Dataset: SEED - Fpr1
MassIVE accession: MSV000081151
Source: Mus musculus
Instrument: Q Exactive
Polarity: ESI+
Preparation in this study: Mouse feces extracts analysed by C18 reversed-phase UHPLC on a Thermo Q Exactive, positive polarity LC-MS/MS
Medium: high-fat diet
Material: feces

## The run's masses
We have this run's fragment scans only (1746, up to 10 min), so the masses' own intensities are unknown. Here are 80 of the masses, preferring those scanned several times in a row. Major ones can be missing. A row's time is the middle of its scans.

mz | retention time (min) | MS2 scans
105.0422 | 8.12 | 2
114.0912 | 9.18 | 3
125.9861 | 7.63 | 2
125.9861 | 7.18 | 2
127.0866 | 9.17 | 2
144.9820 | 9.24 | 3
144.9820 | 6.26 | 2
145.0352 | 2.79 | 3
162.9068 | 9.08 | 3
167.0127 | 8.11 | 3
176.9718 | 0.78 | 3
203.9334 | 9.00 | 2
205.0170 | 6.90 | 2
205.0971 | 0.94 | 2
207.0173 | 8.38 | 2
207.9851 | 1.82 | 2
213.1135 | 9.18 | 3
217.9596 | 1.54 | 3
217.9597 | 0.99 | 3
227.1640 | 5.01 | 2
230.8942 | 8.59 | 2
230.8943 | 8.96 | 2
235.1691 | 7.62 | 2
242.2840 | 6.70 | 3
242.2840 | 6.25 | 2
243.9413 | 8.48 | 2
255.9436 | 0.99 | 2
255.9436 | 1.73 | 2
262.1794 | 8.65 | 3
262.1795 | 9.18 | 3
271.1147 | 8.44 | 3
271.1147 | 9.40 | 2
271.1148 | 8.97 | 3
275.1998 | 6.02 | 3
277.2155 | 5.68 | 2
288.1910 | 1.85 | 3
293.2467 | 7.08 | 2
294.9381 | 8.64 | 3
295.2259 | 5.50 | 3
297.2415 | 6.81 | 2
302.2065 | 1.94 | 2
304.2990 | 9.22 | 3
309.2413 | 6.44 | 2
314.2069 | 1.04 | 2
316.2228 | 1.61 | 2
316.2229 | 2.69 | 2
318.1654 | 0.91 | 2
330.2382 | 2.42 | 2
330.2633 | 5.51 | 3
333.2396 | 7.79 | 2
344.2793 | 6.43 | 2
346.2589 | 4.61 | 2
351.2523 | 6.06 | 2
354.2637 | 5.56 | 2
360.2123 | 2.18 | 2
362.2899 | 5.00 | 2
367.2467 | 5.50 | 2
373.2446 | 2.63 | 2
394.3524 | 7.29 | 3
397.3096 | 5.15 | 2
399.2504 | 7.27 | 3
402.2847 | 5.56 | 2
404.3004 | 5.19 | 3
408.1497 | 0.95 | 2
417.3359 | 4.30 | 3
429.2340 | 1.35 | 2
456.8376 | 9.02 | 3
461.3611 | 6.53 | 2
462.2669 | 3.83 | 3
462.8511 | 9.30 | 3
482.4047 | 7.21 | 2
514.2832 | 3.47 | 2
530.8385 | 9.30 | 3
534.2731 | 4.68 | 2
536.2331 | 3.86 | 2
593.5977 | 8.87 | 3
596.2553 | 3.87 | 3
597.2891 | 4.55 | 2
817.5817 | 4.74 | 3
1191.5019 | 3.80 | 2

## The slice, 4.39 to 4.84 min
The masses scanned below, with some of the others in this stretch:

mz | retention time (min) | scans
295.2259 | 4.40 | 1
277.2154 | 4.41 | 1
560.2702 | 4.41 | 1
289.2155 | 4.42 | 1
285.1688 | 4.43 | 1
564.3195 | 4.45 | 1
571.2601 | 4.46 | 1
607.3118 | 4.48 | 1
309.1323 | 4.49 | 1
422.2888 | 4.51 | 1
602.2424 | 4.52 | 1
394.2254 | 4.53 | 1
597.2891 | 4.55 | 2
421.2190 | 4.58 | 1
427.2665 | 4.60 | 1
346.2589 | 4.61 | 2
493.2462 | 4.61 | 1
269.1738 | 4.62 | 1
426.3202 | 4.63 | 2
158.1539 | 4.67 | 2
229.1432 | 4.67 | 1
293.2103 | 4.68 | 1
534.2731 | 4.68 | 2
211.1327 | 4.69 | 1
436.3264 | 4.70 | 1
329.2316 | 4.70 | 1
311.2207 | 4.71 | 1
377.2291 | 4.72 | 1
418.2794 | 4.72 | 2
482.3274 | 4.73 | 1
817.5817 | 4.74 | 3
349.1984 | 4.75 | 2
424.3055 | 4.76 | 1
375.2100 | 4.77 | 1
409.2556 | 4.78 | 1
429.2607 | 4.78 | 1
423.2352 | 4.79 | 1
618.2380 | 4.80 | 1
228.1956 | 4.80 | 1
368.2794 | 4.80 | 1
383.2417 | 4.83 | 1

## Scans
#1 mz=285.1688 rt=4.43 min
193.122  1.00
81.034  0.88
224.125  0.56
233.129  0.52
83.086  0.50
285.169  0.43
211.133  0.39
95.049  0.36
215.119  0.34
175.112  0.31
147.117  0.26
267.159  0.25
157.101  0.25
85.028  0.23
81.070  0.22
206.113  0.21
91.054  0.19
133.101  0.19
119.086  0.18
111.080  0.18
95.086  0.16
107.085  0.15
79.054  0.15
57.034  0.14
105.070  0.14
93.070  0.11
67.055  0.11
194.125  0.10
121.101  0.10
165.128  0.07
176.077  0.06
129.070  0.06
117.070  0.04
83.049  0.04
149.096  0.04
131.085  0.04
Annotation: C15H25O5+; most likely C15H24O5 as [M+H]+. No structure assigned. Estimated probability 0.70.
Fragment ions: 57.034 = C3H5O+; 67.055 = C5H7+; 79.054 = C6H7+; 81.034 = C5H5O+; 81.070 = C6H9+; 83.049 = C5H7O+; 83.086 = C6H11+; 85.028 = C4H5O2+; 91.054 = C7H7+; 93.070 = C7H9+; 95.049 = C6H7O+; 95.086 = C7H11+; 105.070 = C8H9+; 107.085 = C8H11+; 111.080 = C7H11O+; 117.070 = C9H9+; 119.086 = C9H11+; 121.101 = C9H13+; 129.070 = C10H9+; 131.085 = C10H11+; 133.101 = C10H13+; 147.117 = C11H15+; 149.096 = C10H13O+; 157.101 = C12H13+; 165.128 = C11H17O+; 175.112 = C12H15O+; 193.122 = C12H17O2+ loss of C3H8O3; 211.133 = C12H19O3+ loss of C3H6O2; 267.159 = C15H23O4+ loss of H2O; 285.169 = C15H25O5+ precursor
Ranked candidates for C15H24O5 [M+H]+: 0.11 O=C(CCCCCCCc1ccco1)OCC(O)CO (in silico); 0.10 CCC=CCC1C(=O)CCC1CC(=O)OCC(O)CO; 0.79 not listed

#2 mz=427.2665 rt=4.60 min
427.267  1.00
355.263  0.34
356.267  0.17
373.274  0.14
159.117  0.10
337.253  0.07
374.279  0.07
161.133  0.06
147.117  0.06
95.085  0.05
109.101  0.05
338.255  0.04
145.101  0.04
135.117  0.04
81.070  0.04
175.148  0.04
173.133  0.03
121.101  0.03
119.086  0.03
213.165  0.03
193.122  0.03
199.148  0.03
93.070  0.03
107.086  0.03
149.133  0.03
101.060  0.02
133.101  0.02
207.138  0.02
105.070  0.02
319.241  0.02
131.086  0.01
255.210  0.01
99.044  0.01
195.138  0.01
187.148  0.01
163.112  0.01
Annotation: Fragments with one fitting formula: 173.133 C13H17+, 161.133 C12H17+, 159.117 C12H15+, 149.133 C11H17+, 147.117 C11H15+, 145.101 C11H13+, 135.117 C10H15+, 133.101 C10H13+, 121.101 C9H13+, 119.086 C9H11+, 109.101 C8H13+, 107.086 C8H11+, 105.070 C8H9+, 101.060 C5H9O2+, 95.085 C7H11+, 93.070 C7H9+, 81.070 C6H9+. No confident formula. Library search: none.

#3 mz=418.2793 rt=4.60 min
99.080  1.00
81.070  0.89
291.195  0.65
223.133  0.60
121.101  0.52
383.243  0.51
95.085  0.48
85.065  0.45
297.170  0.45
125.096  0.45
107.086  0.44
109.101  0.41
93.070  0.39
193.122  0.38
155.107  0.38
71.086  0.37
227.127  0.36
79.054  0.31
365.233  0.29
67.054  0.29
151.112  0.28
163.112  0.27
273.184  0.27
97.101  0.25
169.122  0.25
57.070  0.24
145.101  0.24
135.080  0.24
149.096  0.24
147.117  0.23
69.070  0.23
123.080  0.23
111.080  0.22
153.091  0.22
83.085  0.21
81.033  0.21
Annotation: C21H40NO7+; most likely C21H36O7 as [M+NH4]+. No structure assigned. Estimated probability 0.97.
Fragment ions: 57.070 = C4H9+; 67.054 = C5H7+; 69.070 = C5H9+; 71.086 = C5H11+; 79.054 = C6H7+; 81.033 = C5H5O+; 81.070 = C6H9+; 83.085 = C6H11+; 85.065 = C5H9O+; 93.070 = C7H9+; 95.085 = C7H11+; 97.101 = C7H13+; 99.080 = C6H11O+; 107.086 = C8H11+; 109.101 = C8H13+; 111.080 = C7H11O+; 121.101 = C9H13+; 123.080 = C8H11O+; 125.096 = C8H13O+; 135.080 = C9H11O+; 145.101 = C11H13+; 147.117 = C11H15+; 149.096 = C10H13O+; 151.112 = C10H15O+; 153.091 = C9H13O2+; 155.107 = C9H15O2+; 163.112 = C11H15O+; 169.122 = C10H17O2+; 193.122 = C12H17O2+; 223.133 = C13H19O3+; 227.127 = C12H19O4+; 273.184 = C18H25O2+; 291.195 = C18H27O3+; 365.233 = C21H33O5+ loss of 2 H2O + NH3; 383.243 = C21H35O6+ loss of H2O + NH3

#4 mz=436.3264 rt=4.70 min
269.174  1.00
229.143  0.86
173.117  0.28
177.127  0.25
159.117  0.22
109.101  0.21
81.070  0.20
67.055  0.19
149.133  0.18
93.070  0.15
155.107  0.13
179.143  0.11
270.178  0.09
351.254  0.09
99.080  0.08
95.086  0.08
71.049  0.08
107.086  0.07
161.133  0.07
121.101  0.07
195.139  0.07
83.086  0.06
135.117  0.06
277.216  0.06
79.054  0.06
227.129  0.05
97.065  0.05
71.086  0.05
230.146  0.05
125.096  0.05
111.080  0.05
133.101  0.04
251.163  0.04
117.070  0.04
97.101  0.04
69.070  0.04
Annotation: C22H46NO7+; most likely C22H42O7 as [M+NH4]+. No structure assigned. Estimated probability 0.76.
Fragment ions: 67.055 = C5H7+; 71.049 = C4H7O+; 71.086 = C5H11+; 79.054 = C6H7+; 81.070 = C6H9+; 83.086 = C6H11+; 93.070 = C7H9+; 95.086 = C7H11+; 97.065 = C6H9O+; 99.080 = C6H11O+; 107.086 = C8H11+; 109.101 = C8H13+; 111.080 = C7H11O+; 117.070 = C9H9+; 121.101 = C9H13+; 125.096 = C8H13O+; 133.101 = C10H13+; 135.117 = C10H15+; 149.133 = C11H17+; 155.107 = C9H15O2+; 159.117 = C12H15+; 161.133 = C12H17+; 173.117 = C9H17O3+; 177.127 = C12H17O+; 179.143 = C12H19O+; 195.139 = C12H19O2+; 227.129 = C12H19O4+; 229.143 = C12H21O4+; 351.254 = C21H35O4+

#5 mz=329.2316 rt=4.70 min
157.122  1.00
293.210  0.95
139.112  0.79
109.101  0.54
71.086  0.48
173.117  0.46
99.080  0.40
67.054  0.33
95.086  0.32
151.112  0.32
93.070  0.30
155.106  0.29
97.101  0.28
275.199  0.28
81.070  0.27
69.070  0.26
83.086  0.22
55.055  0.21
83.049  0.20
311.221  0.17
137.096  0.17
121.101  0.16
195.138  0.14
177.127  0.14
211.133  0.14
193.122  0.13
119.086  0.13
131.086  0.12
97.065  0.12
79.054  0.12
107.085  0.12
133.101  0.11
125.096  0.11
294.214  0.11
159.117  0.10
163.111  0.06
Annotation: C18H33O5+; most likely C18H32O5 as [M+H]+. No structure assigned. Estimated probability 0.83.
Fragment ions: 55.055 = C4H7+; 67.054 = C5H7+; 69.070 = C5H9+; 71.086 = C5H11+; 79.054 = C6H7+; 81.070 = C6H9+; 83.049 = C5H7O+; 83.086 = C6H11+; 93.070 = C7H9+; 95.086 = C7H11+; 97.065 = C6H9O+; 97.101 = C7H13+; 99.080 = C6H11O+; 107.085 = C8H11+; 109.101 = C8H13+; 119.086 = C9H11+; 121.101 = C9H13+; 125.096 = C8H13O+; 131.086 = C10H11+; 133.101 = C10H13+; 137.096 = C9H13O+; 139.112 = C9H15O+; 151.112 = C10H15O+; 155.106 = C9H15O2+; 157.122 = C9H17O2+; 159.117 = C12H15+; 163.111 = C11H15O+; 173.117 = C9H17O3+; 177.127 = C12H17O+; 195.138 = C12H19O2+; 211.133 = C12H19O3+; 293.210 = C18H29O3+ loss of 2 H2O; 311.221 = C18H31O4+ loss of H2O

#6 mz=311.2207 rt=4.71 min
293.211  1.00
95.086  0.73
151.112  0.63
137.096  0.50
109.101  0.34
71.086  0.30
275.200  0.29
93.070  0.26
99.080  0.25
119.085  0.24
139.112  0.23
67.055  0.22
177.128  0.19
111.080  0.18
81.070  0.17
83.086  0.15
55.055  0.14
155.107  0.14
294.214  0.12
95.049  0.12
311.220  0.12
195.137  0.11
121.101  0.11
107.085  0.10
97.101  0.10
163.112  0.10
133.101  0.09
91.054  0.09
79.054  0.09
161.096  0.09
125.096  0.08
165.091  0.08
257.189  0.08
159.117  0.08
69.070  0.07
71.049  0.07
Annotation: Elutes with scan 5, and together they fit one molecule, C18H32O5, as [M+H]+ there and [M+H-H2O]+ here. The ion is then C18H31O4+.
Fragment ions: 55.055 = C4H7+; 67.055 = C5H7+; 69.070 = C5H9+; 71.049 = C4H7O+; 71.086 = C5H11+; 79.054 = C6H7+; 81.070 = C6H9+; 83.086 = C6H11+; 91.054 = C7H7+; 93.070 = C7H9+; 95.049 = C6H7O+; 95.086 = C7H11+; 97.101 = C7H13+; 99.080 = C6H11O+; 107.085 = C8H11+; 109.101 = C8H13+; 111.080 = C7H11O+; 119.085 = C9H11+; 121.101 = C9H13+; 133.101 = C10H13+; 137.096 = C9H13O+; 151.112 = C10H15O+; 159.117 = C12H15+; 161.096 = C11H13O+; 163.112 = C11H15O+; 165.091 = C10H13O2+; 177.128 = C12H17O+; 195.137 = C12H19O2+; 257.189 = C18H25O+ loss of 3 H2O; 275.200 = C18H27O2+ loss of 2 H2O; 293.211 = C18H29O3+ loss of H2O; 311.220 = C18H31O4+ precursor

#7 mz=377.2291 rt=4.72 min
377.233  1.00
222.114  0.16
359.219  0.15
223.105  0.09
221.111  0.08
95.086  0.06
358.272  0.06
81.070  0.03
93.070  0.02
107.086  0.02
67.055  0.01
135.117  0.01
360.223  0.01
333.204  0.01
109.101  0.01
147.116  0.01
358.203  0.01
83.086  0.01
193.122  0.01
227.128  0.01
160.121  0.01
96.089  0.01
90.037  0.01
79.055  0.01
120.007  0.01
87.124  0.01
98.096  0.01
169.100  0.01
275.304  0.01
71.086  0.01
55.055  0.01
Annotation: Precursor loses H2O to 359.219. Fragments with one fitting formula: 147.116 C11H15+, 135.117 C10H15+, 109.101 C8H13+, 107.086 C8H11+, 95.086 C7H11+, 93.070 C7H9+, 83.086 C6H11+, 81.070 C6H9+, 79.055 C6H7+, 67.055 C5H7+. No confident formula. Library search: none.

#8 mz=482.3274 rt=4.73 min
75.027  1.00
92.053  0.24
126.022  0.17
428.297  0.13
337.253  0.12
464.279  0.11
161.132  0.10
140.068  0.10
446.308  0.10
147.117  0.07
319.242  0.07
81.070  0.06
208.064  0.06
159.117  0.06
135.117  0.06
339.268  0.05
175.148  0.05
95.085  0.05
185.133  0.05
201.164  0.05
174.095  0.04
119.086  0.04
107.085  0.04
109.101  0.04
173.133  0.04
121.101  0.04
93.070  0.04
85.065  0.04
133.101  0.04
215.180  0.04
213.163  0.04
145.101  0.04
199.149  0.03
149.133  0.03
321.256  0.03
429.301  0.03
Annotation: [M+H]+ of C27H47NO4S; best candidate, uncertain: CSCCNC(=O)CCC(C)C1CCC2C3C(O)C(O)C4CC(O)CCC4(C)C3CCC12C. Estimated probability 0.55.
Fragment ions: 75.027 = C3H7S+; 81.070 = C6H9+; 92.053 = C3H10NS+; 95.085 = C7H11+; 107.085 = C8H11+; 109.101 = C8H13+; 119.086 = C9H11+; 126.022 = C2H8NO3S+; 135.117 = C10H15+; 147.117 = C11H15+; 159.117 = C12H15+; 161.132 = C12H17+; 173.133 = C13H17+; 174.095 = C8H16NOS+; 175.148 = C13H19+; 185.133 = C14H17+; 201.164 = C15H21+; 208.064 = C7H14NO4S+; 319.242 = C24H31+; 337.253 = C24H33O+; 339.268 = C24H35O+; 428.297 = C27H42NOS+ loss of 3 H2O; 446.308 = C27H44NO2S+ loss of 2 H2O
Ranked candidates for C27H47NO4S [M+H]+: 0.55 CSCCNC(=O)CCC(C)C1CCC2C3C(O)C(O)C4CC(O)CCC4(C)C3CCC12C; 0.17 CSCCNC(=O)CCC(C)C1CCC2C3C(O)CC4CC(O)CCC4(C)C3CC(O)C12C; 0.28 not listed

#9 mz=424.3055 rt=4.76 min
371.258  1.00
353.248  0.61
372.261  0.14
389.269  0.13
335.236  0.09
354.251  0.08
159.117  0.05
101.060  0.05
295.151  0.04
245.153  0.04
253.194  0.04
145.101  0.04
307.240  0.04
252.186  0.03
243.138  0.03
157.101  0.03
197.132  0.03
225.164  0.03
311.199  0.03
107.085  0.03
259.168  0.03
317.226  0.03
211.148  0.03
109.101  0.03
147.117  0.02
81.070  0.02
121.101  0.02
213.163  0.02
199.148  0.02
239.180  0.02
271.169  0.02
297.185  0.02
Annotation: Likely 3-alpha-7-beta-12-keto, CC(CCC(=O)O)C1CCC2C3C(O)CC4CC(O)CCC4(C)C3CC(=O)C12C or a close isomer (C24H38O5, [M+NH4]+). Estimated probability 0.82.
Fragment ions: 101.060 = C5H9O2+; 159.117 = C12H15+; 335.236 = C24H31O+; 353.248 = C24H33O2+; 371.258 = C24H35O3+ loss of 2 H2O + NH3; 389.269 = C24H37O4+ loss of H2O + NH3
Ranked candidates for C24H38O5 [M+NH4]+: 0.28 3-alpha-7-beta-12-keto, CC(CCC(=O)O)C1CCC2C3C(O)CC4CC(O)CCC4(C)C3CC(=O)C12C; 0.05 CC(CCC(=O)O)C1CCC2C3C(=O)C(O)C4CC(O)CCC4(C)C3CCC12C; 0.04 3alpha,12beta-Dihydroxy-11-oxo-5beta-cholan-24-oic Acid, CC(CCC(=O)O)C1CCC2C3CCC4CC(O)CCC4(C)C3C(=O)C(O)C12C; 0.03 CC(CCC(=O)O)C1CCC2C3OC(=O)CC4CC(O)CCC4(C)C3CCC12C; 0.03 CC(CCC(=O)O)C1CC(=O)C2C3CCC4CC(O)CCC4(C)C3CC(O)C12C; 0.57 not listed

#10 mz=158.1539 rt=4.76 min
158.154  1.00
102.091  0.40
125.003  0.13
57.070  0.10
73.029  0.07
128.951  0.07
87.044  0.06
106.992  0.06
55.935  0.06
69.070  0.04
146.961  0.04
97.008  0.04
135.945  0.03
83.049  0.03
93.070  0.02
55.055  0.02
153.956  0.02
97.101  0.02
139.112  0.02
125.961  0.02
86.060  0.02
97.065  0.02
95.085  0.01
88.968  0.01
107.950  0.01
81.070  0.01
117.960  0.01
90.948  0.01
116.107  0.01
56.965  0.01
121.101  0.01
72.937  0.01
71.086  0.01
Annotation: C9H20NO+; most likely C9H19NO as [M+H]+. No structure assigned. Estimated probability 0.86.
Fragment ions: 55.055 = C4H7+; 57.070 = C4H9+; 69.070 = C5H9+ loss of C4H11NO; 83.049 = C5H7O+; 86.060 = C4H8NO+ loss of C5H12; 97.101 = C7H13+ loss of C2H7NO; 102.091 = C5H12NO+ loss of C4H8; 158.154 = C9H20NO+ precursor
Ranked candidates for C9H19NO [M+H]+: 0.06 3-methyl-N-(2-methylpropyl)butanamide, CC(C)CNC(=O)CC(C)C; 0.06 N-(2-methylpropyl)pentanamide, CCCCC(=O)NCC(C)C; 0.05 N,N-dibutylformamide, CCCCN(C=O)CCCC; 0.83 not listed

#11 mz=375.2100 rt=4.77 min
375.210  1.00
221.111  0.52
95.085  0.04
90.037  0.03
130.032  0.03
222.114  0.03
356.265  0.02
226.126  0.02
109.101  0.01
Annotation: Formula candidates: C21H31N2O2S+ 0.75. Top candidate: [M+H]+ of C21H30N2O2S. Assuming C21H31N2O2S+: fragment formulas: 221.111 C12H17N2S+, 130.032 C5H8NOS+, 95.085 C7H11+, 90.037 C3H8NS+. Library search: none.

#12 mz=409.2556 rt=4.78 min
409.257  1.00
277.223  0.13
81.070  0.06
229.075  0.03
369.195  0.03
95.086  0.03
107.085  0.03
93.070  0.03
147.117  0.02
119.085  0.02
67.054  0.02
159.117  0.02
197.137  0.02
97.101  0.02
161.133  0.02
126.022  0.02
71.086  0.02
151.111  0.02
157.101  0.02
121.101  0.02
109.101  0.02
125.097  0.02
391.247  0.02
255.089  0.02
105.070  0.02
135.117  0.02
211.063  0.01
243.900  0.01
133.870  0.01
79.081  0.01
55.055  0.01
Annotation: Fragments with one fitting formula: 161.133 C12H17+, 159.117 C12H15+, 157.101 C12H13+, 151.111 C10H15O+, 147.117 C11H15+, 135.117 C10H15+, 125.097 C8H13O+, 121.101 C9H13+, 119.085 C9H11+, 109.101 C8H13+, 107.085 C8H11+, 105.070 C8H9+, 97.101 C7H13+, 95.086 C7H11+, 93.070 C7H9+, 81.070 C6H9+, 71.086 C5H11+, 67.054 C5H7+, 55.055 C4H7+. No confident formula. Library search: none.

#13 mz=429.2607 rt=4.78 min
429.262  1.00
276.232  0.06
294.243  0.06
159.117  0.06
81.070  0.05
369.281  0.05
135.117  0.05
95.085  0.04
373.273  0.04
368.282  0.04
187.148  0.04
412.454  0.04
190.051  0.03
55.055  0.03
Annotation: Appears at about the same time as scan 9, and the two masses fit one molecule, C24H38O5, as [M+NH4]+ there and [M+Na]+ here. So this ion is probably C24H38NaO5+.
Fragment ions: 55.055 = C4H7+; 81.070 = C6H9+; 95.085 = C7H11+; 135.117 = C10H15+; 159.117 = C12H15+; 187.148 = C14H19+; 429.262 = C24H38NaO5+ precursor
Ranked candidates for C24H38O5 [M+Na]+: 0.21 3-Dehydrocholic acid, CC(CCC(=O)O)C1CCC2C3C(O)CC4CC(=O)CCC4(C)C3CC(O)C12C; 0.05 3alpha,6beta,7beta-Trihydroxy-5beta-chol-22-en-24-oic Acid, CC(C=CC(=O)O)C1CCC2C3C(O)C(O)C4CC(O)CCC4(C)C3CCC12C; 0.74 not listed

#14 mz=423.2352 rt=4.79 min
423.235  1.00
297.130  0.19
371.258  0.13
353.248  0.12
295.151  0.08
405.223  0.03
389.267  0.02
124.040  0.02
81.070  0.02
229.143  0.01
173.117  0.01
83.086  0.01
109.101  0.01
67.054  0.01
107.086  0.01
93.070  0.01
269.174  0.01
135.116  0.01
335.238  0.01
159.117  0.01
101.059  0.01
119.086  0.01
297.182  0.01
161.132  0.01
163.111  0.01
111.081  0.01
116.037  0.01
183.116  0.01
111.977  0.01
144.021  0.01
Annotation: Comes out with scan 3, and together they fit one molecule, C21H36O7, as [M+NH4]+ there and [M+Na]+ here. Tentatively the lipid MG 18:3;O3 (C21H36O7, [M+Na]+). Another ion of the same compound would help confirm this. Estimated probability 0.51.
Fragment ions: 67.054 = C5H7+; 81.070 = C6H9+; 83.086 = C6H11+; 93.070 = C7H9+; 107.086 = C8H11+; 109.101 = C8H13+; 135.116 = C10H15+; 173.117 = C9H17O3+; 229.143 = C12H21O4+; 269.174 = C15H25O4+; 295.151 = C14H24NaO5+; 297.130 = C13H22NaO6+; 405.223 = C21H34NaO6+ loss of H2O; 423.235 = C21H36NaO7+ precursor

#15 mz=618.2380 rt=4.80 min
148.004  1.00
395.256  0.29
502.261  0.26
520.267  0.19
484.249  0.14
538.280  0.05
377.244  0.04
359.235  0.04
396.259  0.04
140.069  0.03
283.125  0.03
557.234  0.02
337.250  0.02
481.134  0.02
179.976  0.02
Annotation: [M+Na]+ of C26H45NO10S2; a weak lead is 3-Sulfocholyltaurine, CC(CCC(=O)NCCS(=O)(=O)O)C1CCC2C3C(O)CC4CC(OS(=O)(=O)O)CCC4(C)C3CC(O)C12C or something close to it. Estimated probability 0.52.
Fragment ions: 148.004 = C2H7NNaO3S+; 484.249 = C25H40O7S+•; 538.280 = C26H45NNaO7S+ loss of SO3
Ranked candidates for C26H45NO10S2 [M+Na]+: 0.14 3-Sulfocholyltaurine, CC(CCC(=O)NCCS(=O)(=O)O)C1CCC2C3C(O)CC4CC(OS(=O)(=O)O)CCC4(C)C3CC(O)C12C; 0.09 CC(CCC(=O)NCCS(=O)(=O)O)C1CCC2C3C(OS(=O)(=O)O)CC4CC(O)CCC4(C)C3CC(O)C12C; 0.07 CC(CCC(=O)NCCS(=O)(=O)O)C1CCC2C3C(OS(=O)(=O)O)C(O)C4CC(O)CCC4(C)C3CCC12C; 0.70 not listed

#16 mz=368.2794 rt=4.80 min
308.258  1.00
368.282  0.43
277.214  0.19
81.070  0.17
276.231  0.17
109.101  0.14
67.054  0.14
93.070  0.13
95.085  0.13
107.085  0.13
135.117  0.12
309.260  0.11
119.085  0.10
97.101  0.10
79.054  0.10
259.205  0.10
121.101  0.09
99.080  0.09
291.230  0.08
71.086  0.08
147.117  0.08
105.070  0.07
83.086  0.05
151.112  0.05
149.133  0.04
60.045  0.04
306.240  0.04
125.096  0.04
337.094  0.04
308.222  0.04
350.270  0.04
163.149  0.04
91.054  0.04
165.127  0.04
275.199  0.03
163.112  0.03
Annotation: The ion is C21H38NO4+. Estimated probability 1.00.
Fragment ions: 60.045 = C2H6NO+; 67.054 = C5H7+; 71.086 = C5H11+; 79.054 = C6H7+; 81.070 = C6H9+; 83.086 = C6H11+; 93.070 = C7H9+; 95.085 = C7H11+; 97.101 = C7H13+; 99.080 = C6H11O+; 105.070 = C8H9+; 107.085 = C8H11+; 109.101 = C8H13+; 119.085 = C9H11+; 121.101 = C9H13+; 135.117 = C10H15+; 147.117 = C11H15+; 149.133 = C11H17+; 151.112 = C10H15O+; 259.205 = C18H27O+; 276.231 = C18H30NO+ loss of C3H8O3; 308.258 = C19H34NO2+ loss of C2H4O2; 368.282 = C21H38NO4+ precursor

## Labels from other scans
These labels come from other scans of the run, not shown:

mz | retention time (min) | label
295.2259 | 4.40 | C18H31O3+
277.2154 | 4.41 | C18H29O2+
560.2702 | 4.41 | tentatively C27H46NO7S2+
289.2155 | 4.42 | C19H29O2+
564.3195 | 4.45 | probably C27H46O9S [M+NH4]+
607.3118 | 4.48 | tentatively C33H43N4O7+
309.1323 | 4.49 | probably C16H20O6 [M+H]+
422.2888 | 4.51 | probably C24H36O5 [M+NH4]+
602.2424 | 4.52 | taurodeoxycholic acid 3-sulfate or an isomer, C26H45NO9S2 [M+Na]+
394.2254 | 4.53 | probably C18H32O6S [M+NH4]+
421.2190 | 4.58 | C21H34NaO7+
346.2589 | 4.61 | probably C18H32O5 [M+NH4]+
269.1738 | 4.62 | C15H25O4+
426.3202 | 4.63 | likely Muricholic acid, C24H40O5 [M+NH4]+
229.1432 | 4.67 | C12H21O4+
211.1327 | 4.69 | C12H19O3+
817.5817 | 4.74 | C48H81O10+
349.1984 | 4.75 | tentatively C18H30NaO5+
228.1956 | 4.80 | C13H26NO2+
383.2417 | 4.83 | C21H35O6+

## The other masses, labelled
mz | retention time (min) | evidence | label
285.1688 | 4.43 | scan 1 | probably C15H24O5 [M+H]+
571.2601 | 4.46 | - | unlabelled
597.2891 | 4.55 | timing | probably [M+NH4]+ of the molecule that gives 602.2424 (taurodeoxycholic acid 3-sulfate or an isomer)
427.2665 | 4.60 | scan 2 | unlabelled
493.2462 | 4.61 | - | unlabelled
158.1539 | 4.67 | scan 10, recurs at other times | probably C9H19NO [M+H]+ (perhaps background, or a peak's tail)
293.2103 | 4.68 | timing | probably [M+H-2H2O]+ of the molecule that gives 329.2316 (C18H32O5)
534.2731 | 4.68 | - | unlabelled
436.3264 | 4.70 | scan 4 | probably C22H42O7 [M+NH4]+
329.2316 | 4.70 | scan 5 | probably C18H32O5 [M+H]+
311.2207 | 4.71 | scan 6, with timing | probably [M+H-H2O]+ of the molecule that gives 329.2316 (C18H32O5)
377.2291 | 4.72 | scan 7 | unlabelled
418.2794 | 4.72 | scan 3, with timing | probably [M+NH4]+ of the molecule that gives 423.2352 (tentatively MG 18:3;O3)
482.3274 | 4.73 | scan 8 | tentatively CSCCNC(=O)CCC(C)C1CCC2C3C(O)C(O)C4CC(O)CCC4(C)C3CCC12C, C27H47NO4S [M+H]+
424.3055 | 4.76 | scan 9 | likely 3-alpha-7-beta-12-keto or an isomer, C24H38O5 [M+NH4]+
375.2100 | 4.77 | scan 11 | unlabelled
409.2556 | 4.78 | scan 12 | unlabelled
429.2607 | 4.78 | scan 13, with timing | probably [M+Na]+ of the molecule that gives 424.3055 (likely 3-alpha-7-beta-12-keto or an isomer)
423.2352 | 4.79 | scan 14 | tentatively MG 18:3;O3, C21H36O7 [M+Na]+
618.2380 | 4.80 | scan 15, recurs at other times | tentatively 3-Sulfocholyltaurine or an isomer, C26H45NO10S2 [M+Na]+ (perhaps background, or a peak's tail)
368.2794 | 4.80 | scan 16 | C21H38NO4+

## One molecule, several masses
- At 4.52 min, 2 masses probably come from one molecule, taurodeoxycholic acid 3-sulfate or an isomer (C26H45NO9S2): 602.2424 [M+Na]+ and 597.2891 [M+NH4]+.
- At 4.70 min, 3 masses probably come from one molecule, C18H32O5: 329.2316 [M+H]+, 311.2207 [M+H-H2O]+ and 293.2103 [M+H-2H2O]+.
- At 4.76 min, 2 masses probably come from one molecule, likely 3-alpha-7-beta-12-keto or an isomer (C24H38O5): 424.3055 [M+NH4]+ and 429.2607 [M+Na]+.
- At 4.79 min, 2 masses probably come from one molecule, tentatively MG 18:3;O3 (C21H36O7): 423.2352 [M+Na]+ and 418.2794 [M+NH4]+.